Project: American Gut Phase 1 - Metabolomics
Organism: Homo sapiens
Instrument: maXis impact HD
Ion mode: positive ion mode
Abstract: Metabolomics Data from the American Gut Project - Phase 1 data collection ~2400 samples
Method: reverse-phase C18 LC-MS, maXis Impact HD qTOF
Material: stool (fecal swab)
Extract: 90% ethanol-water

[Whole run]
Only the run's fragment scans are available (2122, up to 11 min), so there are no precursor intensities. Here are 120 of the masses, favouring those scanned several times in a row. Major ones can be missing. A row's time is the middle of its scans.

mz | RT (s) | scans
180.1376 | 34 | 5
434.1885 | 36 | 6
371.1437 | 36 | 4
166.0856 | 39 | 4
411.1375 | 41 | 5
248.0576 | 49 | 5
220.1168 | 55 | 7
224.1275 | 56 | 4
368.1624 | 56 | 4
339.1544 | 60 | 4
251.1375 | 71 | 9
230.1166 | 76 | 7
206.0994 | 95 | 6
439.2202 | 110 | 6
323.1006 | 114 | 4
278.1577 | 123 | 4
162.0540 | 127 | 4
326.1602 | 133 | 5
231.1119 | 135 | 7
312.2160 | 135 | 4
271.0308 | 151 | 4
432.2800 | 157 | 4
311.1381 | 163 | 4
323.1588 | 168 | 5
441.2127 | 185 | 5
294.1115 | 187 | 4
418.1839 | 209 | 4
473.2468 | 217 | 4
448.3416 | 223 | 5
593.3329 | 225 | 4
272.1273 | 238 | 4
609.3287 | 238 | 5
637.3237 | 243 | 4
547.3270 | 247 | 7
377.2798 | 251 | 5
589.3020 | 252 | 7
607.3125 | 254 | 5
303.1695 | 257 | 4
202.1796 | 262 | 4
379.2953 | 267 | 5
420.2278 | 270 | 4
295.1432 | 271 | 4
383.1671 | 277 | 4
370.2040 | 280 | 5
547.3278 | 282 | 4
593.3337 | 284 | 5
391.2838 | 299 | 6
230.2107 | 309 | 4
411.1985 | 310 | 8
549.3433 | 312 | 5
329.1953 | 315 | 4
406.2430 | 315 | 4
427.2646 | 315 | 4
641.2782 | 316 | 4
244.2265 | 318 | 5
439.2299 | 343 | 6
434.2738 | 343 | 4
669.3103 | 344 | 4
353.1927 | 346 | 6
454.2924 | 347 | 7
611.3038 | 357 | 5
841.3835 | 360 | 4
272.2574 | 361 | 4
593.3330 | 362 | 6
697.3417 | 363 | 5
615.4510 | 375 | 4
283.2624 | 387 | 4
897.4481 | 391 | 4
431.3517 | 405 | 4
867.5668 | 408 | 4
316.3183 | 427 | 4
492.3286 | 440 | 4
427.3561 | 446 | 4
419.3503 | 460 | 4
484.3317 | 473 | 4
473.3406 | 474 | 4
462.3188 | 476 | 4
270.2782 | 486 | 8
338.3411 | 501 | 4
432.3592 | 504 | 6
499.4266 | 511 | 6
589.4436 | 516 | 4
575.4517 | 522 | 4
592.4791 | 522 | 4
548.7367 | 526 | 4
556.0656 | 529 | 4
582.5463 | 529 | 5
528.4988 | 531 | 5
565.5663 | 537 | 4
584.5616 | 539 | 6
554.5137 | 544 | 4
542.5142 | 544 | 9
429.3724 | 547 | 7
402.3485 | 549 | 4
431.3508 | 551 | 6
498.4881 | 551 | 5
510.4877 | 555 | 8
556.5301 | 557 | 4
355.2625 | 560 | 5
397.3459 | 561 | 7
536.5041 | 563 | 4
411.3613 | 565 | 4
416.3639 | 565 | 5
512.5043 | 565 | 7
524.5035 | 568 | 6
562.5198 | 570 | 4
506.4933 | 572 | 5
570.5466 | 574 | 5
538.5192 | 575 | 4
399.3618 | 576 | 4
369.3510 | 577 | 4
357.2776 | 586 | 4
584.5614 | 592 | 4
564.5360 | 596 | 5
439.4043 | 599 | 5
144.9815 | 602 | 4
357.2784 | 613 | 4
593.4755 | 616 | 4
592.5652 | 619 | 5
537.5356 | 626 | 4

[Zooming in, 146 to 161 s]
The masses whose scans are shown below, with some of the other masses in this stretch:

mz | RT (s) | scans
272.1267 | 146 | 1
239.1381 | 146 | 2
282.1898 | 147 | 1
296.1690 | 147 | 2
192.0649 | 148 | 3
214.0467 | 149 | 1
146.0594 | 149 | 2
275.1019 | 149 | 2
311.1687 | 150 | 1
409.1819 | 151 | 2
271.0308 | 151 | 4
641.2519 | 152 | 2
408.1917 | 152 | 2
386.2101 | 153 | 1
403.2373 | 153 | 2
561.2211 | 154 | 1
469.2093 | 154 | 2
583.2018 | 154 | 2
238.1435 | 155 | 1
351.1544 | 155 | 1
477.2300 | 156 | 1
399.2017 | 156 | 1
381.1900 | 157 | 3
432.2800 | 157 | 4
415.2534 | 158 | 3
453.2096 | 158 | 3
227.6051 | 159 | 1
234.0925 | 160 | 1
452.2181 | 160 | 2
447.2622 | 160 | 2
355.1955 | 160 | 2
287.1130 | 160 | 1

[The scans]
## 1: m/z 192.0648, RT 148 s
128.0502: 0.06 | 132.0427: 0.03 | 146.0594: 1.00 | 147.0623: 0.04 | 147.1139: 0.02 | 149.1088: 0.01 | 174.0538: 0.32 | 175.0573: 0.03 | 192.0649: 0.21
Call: Likely (2-oxo-2,3-dihydro-1H-indol-3-yl)acetic acid, O=C(O)CC1C(O)=Nc2ccccc21 (C10H9NO3, [M+H]+). (p = 0.78). Class: Indoles and derivatives.
Peaks: 192.0649 precursor; 174.0538 C10H8NO2+; 146.0594 C9H8NO+; 128.0502 C9H6N+
Chance of each structure for C10H9NO3 [M+H]+: 78% (2-oxo-2,3-dihydro-1H-indol-3-yl)acetic acid, O=C(O)CC1C(O)=Nc2ccccc21; 3% 4-hydroxy-1,2-dihydroquinoline-2-carboxylic acid, O=C(O)C1C=C(O)c2ccccc2N1; 19% not listed

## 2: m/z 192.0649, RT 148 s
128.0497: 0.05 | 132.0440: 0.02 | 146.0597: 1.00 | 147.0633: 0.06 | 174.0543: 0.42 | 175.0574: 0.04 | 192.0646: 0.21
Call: Likely (2-oxo-2,3-dihydro-1H-indol-3-yl)acetic acid, O=C(O)CC1C(O)=Nc2ccccc21 (C10H9NO3, [M+H]+). (p = 0.78). Class: Indoles and derivatives.
Peaks: 192.0646 precursor; 174.0543 C10H8NO2+; 146.0597 C9H8NO+; 128.0497 C9H6N+
Chance of each structure for C10H9NO3 [M+H]+: 78% (2-oxo-2,3-dihydro-1H-indol-3-yl)acetic acid, O=C(O)CC1C(O)=Nc2ccccc21; 3% 4-hydroxy-1,2-dihydroquinoline-2-carboxylic acid, O=C(O)C1C=C(O)c2ccccc2N1; 19% not listed

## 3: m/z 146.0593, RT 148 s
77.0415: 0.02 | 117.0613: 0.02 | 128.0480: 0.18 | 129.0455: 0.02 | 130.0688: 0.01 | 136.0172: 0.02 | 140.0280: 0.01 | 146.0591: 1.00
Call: Composition C9H8NO+; not identified further. A better scan would help confirm this. (p = 0.93).
Peaks: 146.0591 precursor; 128.0480 C9H6N+

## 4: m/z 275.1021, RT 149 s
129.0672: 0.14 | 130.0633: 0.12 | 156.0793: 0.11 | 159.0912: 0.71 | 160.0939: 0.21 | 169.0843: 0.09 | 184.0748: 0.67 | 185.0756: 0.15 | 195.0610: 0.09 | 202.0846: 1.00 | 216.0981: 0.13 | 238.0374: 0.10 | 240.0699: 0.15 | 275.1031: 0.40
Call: Formula candidates: C14H15N2O4+ 0.62. If right, neutral C14H14N2O4, [M+H]+. Assuming C14H15N2O4+: fragments: 202.0846 C12H12NO2+, 184.0748 C12H10NO+, 159.0912 C10H11N2+, 156.0793 C11H10N+.

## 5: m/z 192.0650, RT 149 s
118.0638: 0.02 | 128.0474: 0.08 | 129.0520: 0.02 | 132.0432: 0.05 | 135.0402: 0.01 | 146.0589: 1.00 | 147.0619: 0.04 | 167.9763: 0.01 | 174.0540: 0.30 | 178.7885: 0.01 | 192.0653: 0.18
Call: Likely (2-oxo-2,3-dihydro-1H-indol-3-yl)acetic acid, O=C(O)CC1C(O)=Nc2ccccc21 (C10H9NO3, [M+H]+). (p = 0.78). Class: Indoles and derivatives.
Peaks: 192.0653 precursor; 174.0540 C10H8NO2+; 146.0589 C9H8NO+; 132.0432 C8H6NO+ (piece *C1C(O)=Nc2ccccc21)
Chance of each structure for C10H9NO3 [M+H]+: 78% (2-oxo-2,3-dihydro-1H-indol-3-yl)acetic acid, O=C(O)CC1C(O)=Nc2ccccc21; 3% 4-hydroxy-1,2-dihydroquinoline-2-carboxylic acid, O=C(O)C1C=C(O)c2ccccc2N1; 19% not listed

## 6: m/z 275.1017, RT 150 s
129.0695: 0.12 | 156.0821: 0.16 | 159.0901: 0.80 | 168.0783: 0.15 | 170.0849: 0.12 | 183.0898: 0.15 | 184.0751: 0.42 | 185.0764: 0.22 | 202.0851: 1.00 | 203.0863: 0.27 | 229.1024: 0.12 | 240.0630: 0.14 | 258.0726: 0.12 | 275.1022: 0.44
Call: Formula candidates: C14H15N2O4+ 0.92. If right, neutral C14H14N2O4, [M+H]+. Assuming C14H15N2O4+: fragments: 240.0630 C14H10NO3+, 202.0851 C12H12NO2+, 184.0751 C12H10NO+, 183.0898 C12H11N2+, 159.0901 C10H11N2+, 129.0695 C10H9+. Precursor loses H2O + NH3 to 240.0630.

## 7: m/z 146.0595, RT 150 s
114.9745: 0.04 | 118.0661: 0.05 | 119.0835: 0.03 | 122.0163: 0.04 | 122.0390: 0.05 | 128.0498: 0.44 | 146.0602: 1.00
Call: Composition C9H8NO+; not identified further. A better scan would help confirm this. (p = 0.94).
Peaks: 146.0602 precursor; 128.0498 C9H6N+

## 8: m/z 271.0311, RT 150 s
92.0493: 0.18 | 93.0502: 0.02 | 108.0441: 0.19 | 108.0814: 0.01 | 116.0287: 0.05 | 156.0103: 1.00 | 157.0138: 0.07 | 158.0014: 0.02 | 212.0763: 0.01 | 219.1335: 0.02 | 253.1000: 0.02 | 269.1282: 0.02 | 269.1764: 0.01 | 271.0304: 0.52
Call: C9H10N4O2S2, seen as [M+H]+; assigned to sulfamethizole, Cc1nnc(NS(=O)(=O)c2ccc(N)cc2)s1. (p = 0.94). Class: Benzene and substituted derivatives.
Peaks: 271.0304 precursor; 156.0103 C6H6NO2S+ (piece *S(=O)(=O)c1ccc(N)cc1); 108.0441 C6H6NO+; 92.0493 C6H6N+ (piece *c1ccc(N)cc1)
Chance of each structure for C9H10N4O2S2 [M+H]+: 94% sulfamethizole, Cc1nnc(NS(=O)(=O)c2ccc(N)cc2)s1; 6% not listed

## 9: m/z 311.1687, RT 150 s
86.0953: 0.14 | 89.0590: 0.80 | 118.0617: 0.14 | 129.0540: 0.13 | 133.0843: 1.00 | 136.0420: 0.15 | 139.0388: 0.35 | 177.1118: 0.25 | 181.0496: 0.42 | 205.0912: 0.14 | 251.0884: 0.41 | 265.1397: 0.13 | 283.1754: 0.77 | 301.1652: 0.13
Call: Small ions: 89.0590 C4H9O2+, 86.0953 C5H12N+. Commonly read as 89.0590 (polyethylene glycol unit), though other structures fit.

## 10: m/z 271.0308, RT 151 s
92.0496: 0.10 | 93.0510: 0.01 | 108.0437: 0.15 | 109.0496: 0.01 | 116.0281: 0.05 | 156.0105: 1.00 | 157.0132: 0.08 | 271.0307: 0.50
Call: Neutral formula C9H10N4O2S2 ([M+H]+); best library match sulfamethizole, SMILES Cc1nnc(NS(=O)(=O)c2ccc(N)cc2)s1. Class: Benzenoids / Benzene and substituted derivatives.
Peaks: 271.0307 precursor; 156.0105 C6H6NO2S+ (piece *S(=O)(=O)c1ccc(N)cc1); 116.0281 C3H6N3S+; 108.0437 C6H6NO+; 92.0496 C6H6N+ (piece *c1ccc(N)cc1)

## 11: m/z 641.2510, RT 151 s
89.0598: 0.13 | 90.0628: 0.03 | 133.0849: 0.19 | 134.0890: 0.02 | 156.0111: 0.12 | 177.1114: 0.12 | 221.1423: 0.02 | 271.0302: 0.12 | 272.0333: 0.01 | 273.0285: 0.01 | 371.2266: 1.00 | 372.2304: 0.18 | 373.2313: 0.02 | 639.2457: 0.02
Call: Formula C34H35F3N2O7 ([M+H]+), rings plus double bonds: 17. No structure assigned.

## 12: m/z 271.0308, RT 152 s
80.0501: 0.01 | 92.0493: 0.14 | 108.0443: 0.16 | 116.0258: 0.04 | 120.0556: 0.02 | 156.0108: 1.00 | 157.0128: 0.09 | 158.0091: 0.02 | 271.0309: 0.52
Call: Putatively sulfamethizole (C9H10N4O2S2, [M+H]+): Cc1nnc(NS(=O)(=O)c2ccc(N)cc2)s1. Compound class: Benzene and substituted derivatives.
Peaks: 271.0309 precursor; 158.0091 C6H8NS2+; 156.0108 C6H6NO2S+ (piece *S(=O)(=O)c1ccc(N)cc1); 108.0443 C6H6NO+; 92.0493 C6H6N+ (piece *c1ccc(N)cc1)

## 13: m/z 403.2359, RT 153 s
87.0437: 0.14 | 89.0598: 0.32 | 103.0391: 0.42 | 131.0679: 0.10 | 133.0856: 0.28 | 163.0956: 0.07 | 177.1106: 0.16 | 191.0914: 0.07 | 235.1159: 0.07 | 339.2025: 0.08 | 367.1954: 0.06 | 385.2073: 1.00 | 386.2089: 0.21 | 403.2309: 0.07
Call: Likely magnesium adduct ion: MgC14H36N4O6Na+. (p = 0.73)

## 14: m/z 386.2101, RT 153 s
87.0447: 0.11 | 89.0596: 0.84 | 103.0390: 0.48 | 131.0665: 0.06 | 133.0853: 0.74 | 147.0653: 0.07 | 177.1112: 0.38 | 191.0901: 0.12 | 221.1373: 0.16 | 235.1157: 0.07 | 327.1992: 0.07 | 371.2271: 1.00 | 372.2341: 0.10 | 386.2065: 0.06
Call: Likely magnesium adduct ion: MgC13H34N2O9+. (p = 0.74)

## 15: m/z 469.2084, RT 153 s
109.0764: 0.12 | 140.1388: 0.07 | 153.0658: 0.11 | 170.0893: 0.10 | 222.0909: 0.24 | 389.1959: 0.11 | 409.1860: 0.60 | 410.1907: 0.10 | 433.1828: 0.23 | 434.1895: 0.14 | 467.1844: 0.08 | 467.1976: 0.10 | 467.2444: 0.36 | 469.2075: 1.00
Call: Precursor loses C2H4O2 to 409.1860. Small ions: 109.0764 C6H9N2+.

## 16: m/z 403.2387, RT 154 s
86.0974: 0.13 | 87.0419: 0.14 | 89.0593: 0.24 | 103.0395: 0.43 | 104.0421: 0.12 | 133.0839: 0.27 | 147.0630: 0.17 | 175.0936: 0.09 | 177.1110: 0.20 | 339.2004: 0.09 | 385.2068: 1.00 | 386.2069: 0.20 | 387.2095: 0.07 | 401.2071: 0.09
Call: Likely magnesium adduct ion: MgC14H36N4O6Na+. (p = 0.73)

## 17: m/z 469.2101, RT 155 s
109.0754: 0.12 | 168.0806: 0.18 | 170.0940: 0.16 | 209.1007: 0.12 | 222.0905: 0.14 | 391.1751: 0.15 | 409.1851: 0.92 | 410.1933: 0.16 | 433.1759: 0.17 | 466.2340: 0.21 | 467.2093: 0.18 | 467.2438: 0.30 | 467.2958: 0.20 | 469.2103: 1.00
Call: Small ions: 109.0754 C6H9N2+.

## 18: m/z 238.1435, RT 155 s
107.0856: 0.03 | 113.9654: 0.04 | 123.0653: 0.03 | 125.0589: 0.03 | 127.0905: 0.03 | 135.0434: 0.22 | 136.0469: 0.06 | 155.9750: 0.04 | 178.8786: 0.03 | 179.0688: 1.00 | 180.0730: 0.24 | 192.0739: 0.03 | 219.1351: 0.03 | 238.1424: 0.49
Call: Best ion formula, uncertain: C13H20NO3+. (p = 0.87).
Peaks: 238.1424 precursor; 179.0688 C10H11O3+; 135.0434 C8H7O2+

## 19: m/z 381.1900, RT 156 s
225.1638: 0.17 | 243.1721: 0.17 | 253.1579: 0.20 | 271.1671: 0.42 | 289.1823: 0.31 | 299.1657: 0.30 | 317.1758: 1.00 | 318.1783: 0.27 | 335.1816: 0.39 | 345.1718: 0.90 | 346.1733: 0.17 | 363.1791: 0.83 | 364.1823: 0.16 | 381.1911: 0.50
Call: Likely formula C20H28O7 ([M+H]+, ion C20H29O7+). (p = 0.84).
Peaks: 381.1911 precursor; 363.1791 C20H27O6+; 335.1816 C19H27O5+; 317.1758 C19H25O4+; 299.1657 C19H23O3+; 271.1671 C18H23O2+; 253.1579 C18H21O+; 243.1721 C17H23O+; 225.1638 C17H21+

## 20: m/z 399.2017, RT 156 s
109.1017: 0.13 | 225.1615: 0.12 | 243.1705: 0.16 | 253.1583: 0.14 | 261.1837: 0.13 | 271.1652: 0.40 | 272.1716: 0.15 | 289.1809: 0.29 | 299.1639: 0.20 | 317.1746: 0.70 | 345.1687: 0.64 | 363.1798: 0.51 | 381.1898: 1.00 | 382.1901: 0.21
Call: Likely formula C20H30O8 ([M+H]+, ion C20H31O8+). (p = 0.80).
Peaks: 381.1898 C20H29O7+; 363.1798 C20H27O6+; 345.1687 C20H25O5+; 317.1746 C19H25O4+; 299.1639 C19H23O3+; 289.1809 C18H25O3+; 261.1837 C17H25O2+; 253.1583 C18H21O+; 225.1615 C17H21+; 109.1017 C8H13+

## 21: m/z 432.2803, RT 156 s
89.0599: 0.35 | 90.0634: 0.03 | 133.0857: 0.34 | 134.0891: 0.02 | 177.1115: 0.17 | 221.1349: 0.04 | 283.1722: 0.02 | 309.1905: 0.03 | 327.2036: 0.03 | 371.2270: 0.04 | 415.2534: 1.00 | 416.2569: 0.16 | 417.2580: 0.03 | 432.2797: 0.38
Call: Likely Nonaethylene glycol, OCCOCCOCCOCCOCCOCCOCCOCCOCCO (C18H38O10, [M+NH4]+). (p = 0.87). Class: Organooxygen compounds.
Peaks: 432.2797 precursor; 415.2534 C18H39O10+; 177.1115 C8H17O4+ (piece *CCOCCOCCOCCO); 133.0857 C6H13O3+ (piece *CCOCCOCCO); 89.0599 C4H9O2+ (piece *CCOCCO)
Chance of each structure for C18H38O10 [M+NH4]+: 87% Nonaethylene glycol, OCCOCCOCCOCCOCCOCCOCCOCCOCCO; 13% not listed

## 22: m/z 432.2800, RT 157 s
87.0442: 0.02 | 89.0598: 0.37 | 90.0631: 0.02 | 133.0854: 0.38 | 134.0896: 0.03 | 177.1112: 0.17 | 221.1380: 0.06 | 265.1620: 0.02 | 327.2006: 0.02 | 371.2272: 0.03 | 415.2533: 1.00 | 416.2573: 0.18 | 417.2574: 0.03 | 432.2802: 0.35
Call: Likely Nonaethylene glycol, OCCOCCOCCOCCOCCOCCOCCOCCOCCO (C18H38O10, [M+NH4]+). (p = 0.87). Class: Organooxygen compounds.
Peaks: 432.2802 precursor; 415.2533 C18H39O10+; 221.1380 C10H21O5+ (piece *CCOCCOCCOCCOCCO); 177.1112 C8H17O4+ (piece *CCOCCOCCOCCO); 133.0854 C6H13O3+ (piece *CCOCCOCCO); 89.0598 C4H9O2+ (piece *CCOCCO)
Chance of each structure for C18H38O10 [M+NH4]+: 87% Nonaethylene glycol, OCCOCCOCCOCCOCCOCCOCCOCCOCCO; 13% not listed

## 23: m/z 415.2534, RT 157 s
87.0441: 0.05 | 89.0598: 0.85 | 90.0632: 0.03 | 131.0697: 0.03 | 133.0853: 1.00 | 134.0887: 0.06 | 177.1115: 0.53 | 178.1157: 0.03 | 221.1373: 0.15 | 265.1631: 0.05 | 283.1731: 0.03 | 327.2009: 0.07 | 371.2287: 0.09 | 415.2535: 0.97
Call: Comes out with scan 21, and together they fit one molecule, C18H38O10, as [M+NH4]+ there and [M+H]+ here. Level 2: Nonaethylene glycol | C18H38O10 | [M+H]+ | C(COCCOCCOCCOCCOCCOCCO)OCCOCCO A positional isomer or stereoisomer could give the same spectrum. Compound class: Organooxygen compounds.
Peaks: 415.2535 precursor; 371.2287 C16H35O9+; 327.2009 C14H31O8+ (piece *OCCOCCOCCOCCOCCOCCOCCO); 283.1731 C12H27O7+ (piece *OCCOCCOCCOCCOCCOCCO); 265.1631 C12H25O6+ (piece *CCOCCOCCOCCOCCOCCO); 221.1373 C10H21O5+ (piece *CCOCCOCCOCCOCCO); 177.1115 C8H17O4+ (piece *CCOCCOCCOCCO); 133.0853 C6H13O3+ (piece *CCOCCOCCO); 131.0697 C6H11O3+; 89.0598 C4H9O2+ (piece *CCOCCO); 87.0441 C4H7O2+

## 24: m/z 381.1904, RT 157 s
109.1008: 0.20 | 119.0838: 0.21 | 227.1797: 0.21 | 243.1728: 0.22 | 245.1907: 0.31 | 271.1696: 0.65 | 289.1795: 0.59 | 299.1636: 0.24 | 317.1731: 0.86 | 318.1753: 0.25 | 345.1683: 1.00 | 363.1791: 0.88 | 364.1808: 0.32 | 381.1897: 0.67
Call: Appears at about the same time as scan 20, and together they fit one molecule, C20H30O8, as [M+H]+ there and [M+H-H2O]+ here. The ion is then C20H29O7+.
Peaks: 381.1897 precursor; 363.1791 C20H27O6+; 345.1683 C20H25O5+; 317.1731 C19H25O4+; 299.1636 C19H23O3+; 289.1795 C18H25O3+; 271.1696 C18H23O2+; 245.1907 C17H25O+; 243.1728 C17H23O+; 227.1797 C17H23+; 109.1008 C8H13+

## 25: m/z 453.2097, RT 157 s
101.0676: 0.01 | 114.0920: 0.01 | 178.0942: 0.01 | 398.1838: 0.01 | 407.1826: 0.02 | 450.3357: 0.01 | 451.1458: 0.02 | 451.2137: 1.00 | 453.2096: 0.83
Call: Appears at about the same time as scan 21, and together they fit one molecule, C18H38O10, as [M+NH4]+ there and [M+K]+ here. The ion is then C18H38KO10+.

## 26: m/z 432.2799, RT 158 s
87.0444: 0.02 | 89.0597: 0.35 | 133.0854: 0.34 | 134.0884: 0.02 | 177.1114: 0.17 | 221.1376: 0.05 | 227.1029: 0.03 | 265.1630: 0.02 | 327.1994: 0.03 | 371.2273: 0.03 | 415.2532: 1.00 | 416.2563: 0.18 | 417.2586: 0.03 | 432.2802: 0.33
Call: Likely Nonaethylene glycol, OCCOCCOCCOCCOCCOCCOCCOCCOCCO (C18H38O10, [M+NH4]+). (p = 0.87). Class: Organooxygen compounds.
Peaks: 432.2802 precursor; 415.2532 C18H39O10+; 221.1376 C10H21O5+ (piece *CCOCCOCCOCCOCCO); 177.1114 C8H17O4+ (piece *CCOCCOCCOCCO); 133.0854 C6H13O3+ (piece *CCOCCOCCO); 89.0597 C4H9O2+ (piece *CCOCCO)
Chance of each structure for C18H38O10 [M+NH4]+: 87% Nonaethylene glycol, OCCOCCOCCOCCOCCOCCOCCOCCOCCO; 13% not listed

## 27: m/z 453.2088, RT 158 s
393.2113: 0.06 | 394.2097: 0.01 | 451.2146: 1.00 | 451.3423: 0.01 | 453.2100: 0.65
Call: Appears at about the same time as scan 21, and the two masses fit one molecule, C18H38O10, as [M+NH4]+ there and [M+K]+ here. So this ion is probably C18H38KO10+.

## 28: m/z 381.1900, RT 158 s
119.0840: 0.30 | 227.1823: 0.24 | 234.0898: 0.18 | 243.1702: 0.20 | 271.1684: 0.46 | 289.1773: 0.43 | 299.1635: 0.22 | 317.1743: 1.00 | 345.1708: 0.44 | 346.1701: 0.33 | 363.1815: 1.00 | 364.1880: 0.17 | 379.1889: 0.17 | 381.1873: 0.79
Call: Appears at about the same time as scan 20, and together they fit one molecule, C20H30O8, as [M+H]+ there and [M+H-H2O]+ here. So this ion is probably C20H29O7+.
Peaks: 381.1873 precursor; 363.1815 C20H27O6+; 345.1708 C20H25O5+; 317.1743 C19H25O4+; 299.1635 C19H23O3+; 289.1773 C18H25O3+; 271.1684 C18H23O2+; 119.0840 C9H11+

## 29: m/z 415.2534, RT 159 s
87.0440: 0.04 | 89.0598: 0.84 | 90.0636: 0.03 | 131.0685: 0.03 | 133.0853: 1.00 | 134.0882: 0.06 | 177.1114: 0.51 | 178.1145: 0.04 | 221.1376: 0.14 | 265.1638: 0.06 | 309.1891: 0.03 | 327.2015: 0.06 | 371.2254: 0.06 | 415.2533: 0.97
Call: Comes out with scan 21, and the two masses fit one molecule, C18H38O10, as [M+NH4]+ there and [M+H]+ here. Level 2: Nonaethylene glycol | C18H38O10 | [M+H]+ | OCCOCCOCCOCCOCCOCCOCCOCCOCCO Regioisomers cannot be ruled out by MS2. Belongs to Organooxygen compounds.
Peaks: 415.2533 precursor; 371.2254 C16H35O9+; 327.2015 C14H31O8+ (piece *OCCOCCOCCOCCOCCOCCOCCO); 309.1891 C14H29O7+ (piece *CCOCCOCCOCCOCCOCCOCCO); 265.1638 C12H25O6+ (piece *CCOCCOCCOCCOCCOCCO); 221.1376 C10H21O5+ (piece *CCOCCOCCOCCOCCO); 177.1114 C8H17O4+ (piece *CCOCCOCCOCCO); 133.0853 C6H13O3+ (piece *CCOCCOCCO); 89.0598 C4H9O2+ (piece *CCOCCO); 87.0440 C4H7O2+

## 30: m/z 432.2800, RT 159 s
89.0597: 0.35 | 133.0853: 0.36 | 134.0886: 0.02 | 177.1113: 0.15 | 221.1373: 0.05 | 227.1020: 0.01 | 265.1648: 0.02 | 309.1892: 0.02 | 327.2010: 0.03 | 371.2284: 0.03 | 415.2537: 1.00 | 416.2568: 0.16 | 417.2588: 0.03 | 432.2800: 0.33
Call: Likely Nonaethylene glycol, OCCOCCOCCOCCOCCOCCOCCOCCOCCO (C18H38O10, [M+NH4]+). (p = 0.87). Class: Organooxygen compounds.
Peaks: 432.2800 precursor; 415.2537 C18H39O10+; 221.1373 C10H21O5+ (piece *CCOCCOCCOCCOCCO); 177.1113 C8H17O4+ (piece *CCOCCOCCOCCO); 133.0853 C6H13O3+ (piece *CCOCCOCCO); 89.0597 C4H9O2+ (piece *CCOCCO)
Chance of each structure for C18H38O10 [M+NH4]+: 87% Nonaethylene glycol, OCCOCCOCCOCCOCCOCCOCCOCCOCCO; 13% not listed

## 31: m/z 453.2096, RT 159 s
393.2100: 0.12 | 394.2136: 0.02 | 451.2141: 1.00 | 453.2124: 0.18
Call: Elutes with scan 21, and together they fit one molecule, C18H38O10, as [M+NH4]+ there and [M+K]+ here. So this ion is probably C18H38KO10+.

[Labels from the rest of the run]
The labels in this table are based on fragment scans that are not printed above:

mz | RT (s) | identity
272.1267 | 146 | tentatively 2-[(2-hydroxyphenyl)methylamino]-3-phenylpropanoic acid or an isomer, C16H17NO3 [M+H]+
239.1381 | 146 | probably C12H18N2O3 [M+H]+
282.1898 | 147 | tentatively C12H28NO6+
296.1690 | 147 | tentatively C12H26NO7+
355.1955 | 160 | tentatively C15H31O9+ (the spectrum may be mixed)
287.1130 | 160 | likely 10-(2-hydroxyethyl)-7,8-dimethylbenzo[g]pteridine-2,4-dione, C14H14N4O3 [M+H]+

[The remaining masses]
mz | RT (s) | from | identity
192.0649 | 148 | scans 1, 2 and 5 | likely (2-oxo-2,3-dihydro-1H-indol-3-yl)acetic acid, C10H9NO3 [M+H]+
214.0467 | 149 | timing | probably [M+Na]+ of the molecule that gives 192.0649 (likely (2-oxo-2,3-dihydro-1H-indol-3-yl)acetic acid)
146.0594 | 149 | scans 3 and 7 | probably C9H8NO+
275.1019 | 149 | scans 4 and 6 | unknown
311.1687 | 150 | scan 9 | unknown
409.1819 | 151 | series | likely a PEG-type polymer or detergent, one of a series with steps of C2H4O
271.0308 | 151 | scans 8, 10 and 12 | sulfamethizole, C9H10N4O2S2 [M+H]+, often an added standard
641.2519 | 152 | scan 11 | probably C34H35F3N2O7 [M+H]+
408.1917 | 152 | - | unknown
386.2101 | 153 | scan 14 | probably a magnesium adduct ion
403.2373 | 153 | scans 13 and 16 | probably a magnesium adduct ion, in a PEG-type series, so probably a contaminant
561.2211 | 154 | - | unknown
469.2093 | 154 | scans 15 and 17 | unknown
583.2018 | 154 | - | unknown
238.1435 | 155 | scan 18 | tentatively C13H20NO3+
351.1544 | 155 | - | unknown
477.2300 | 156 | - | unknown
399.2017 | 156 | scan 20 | probably C20H30O8 [M+H]+
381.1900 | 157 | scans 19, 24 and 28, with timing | probably [M+H-H2O]+ of the molecule that gives 399.2017 (C20H30O8)
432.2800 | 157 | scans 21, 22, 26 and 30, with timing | probably [M+NH4]+ of the molecule that gives 415.2534 (putatively Nonaethylene glycol), usually a lab contaminant
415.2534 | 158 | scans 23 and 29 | putatively Nonaethylene glycol, C18H38O10 [M+H]+, usually a lab contaminant
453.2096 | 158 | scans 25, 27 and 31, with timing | probably [M+K]+ of the molecule that gives 415.2534 (putatively Nonaethylene glycol), usually a lab contaminant
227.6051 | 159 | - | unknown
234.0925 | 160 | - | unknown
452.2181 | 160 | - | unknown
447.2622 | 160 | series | likely a PEG-type polymer or detergent, one of a series with steps of C2H4O

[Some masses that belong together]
- At 148 s, 2 masses probably come from one molecule, likely (2-oxo-2,3-dihydro-1H-indol-3-yl)acetic acid (C10H9NO3): 192.0649 [M+H]+ and 214.0467 [M+Na]+.
- At 156 s, 2 masses probably come from one molecule, C20H30O8: 399.2017 [M+H]+ and 381.1900 [M+H-H2O]+.
- At 158 s, 3 masses probably come from one molecule, putatively Nonaethylene glycol (C18H38O10), usually a lab contaminant: 415.2534 [M+H]+, 432.2800 [M+NH4]+ and 453.2096 [M+K]+.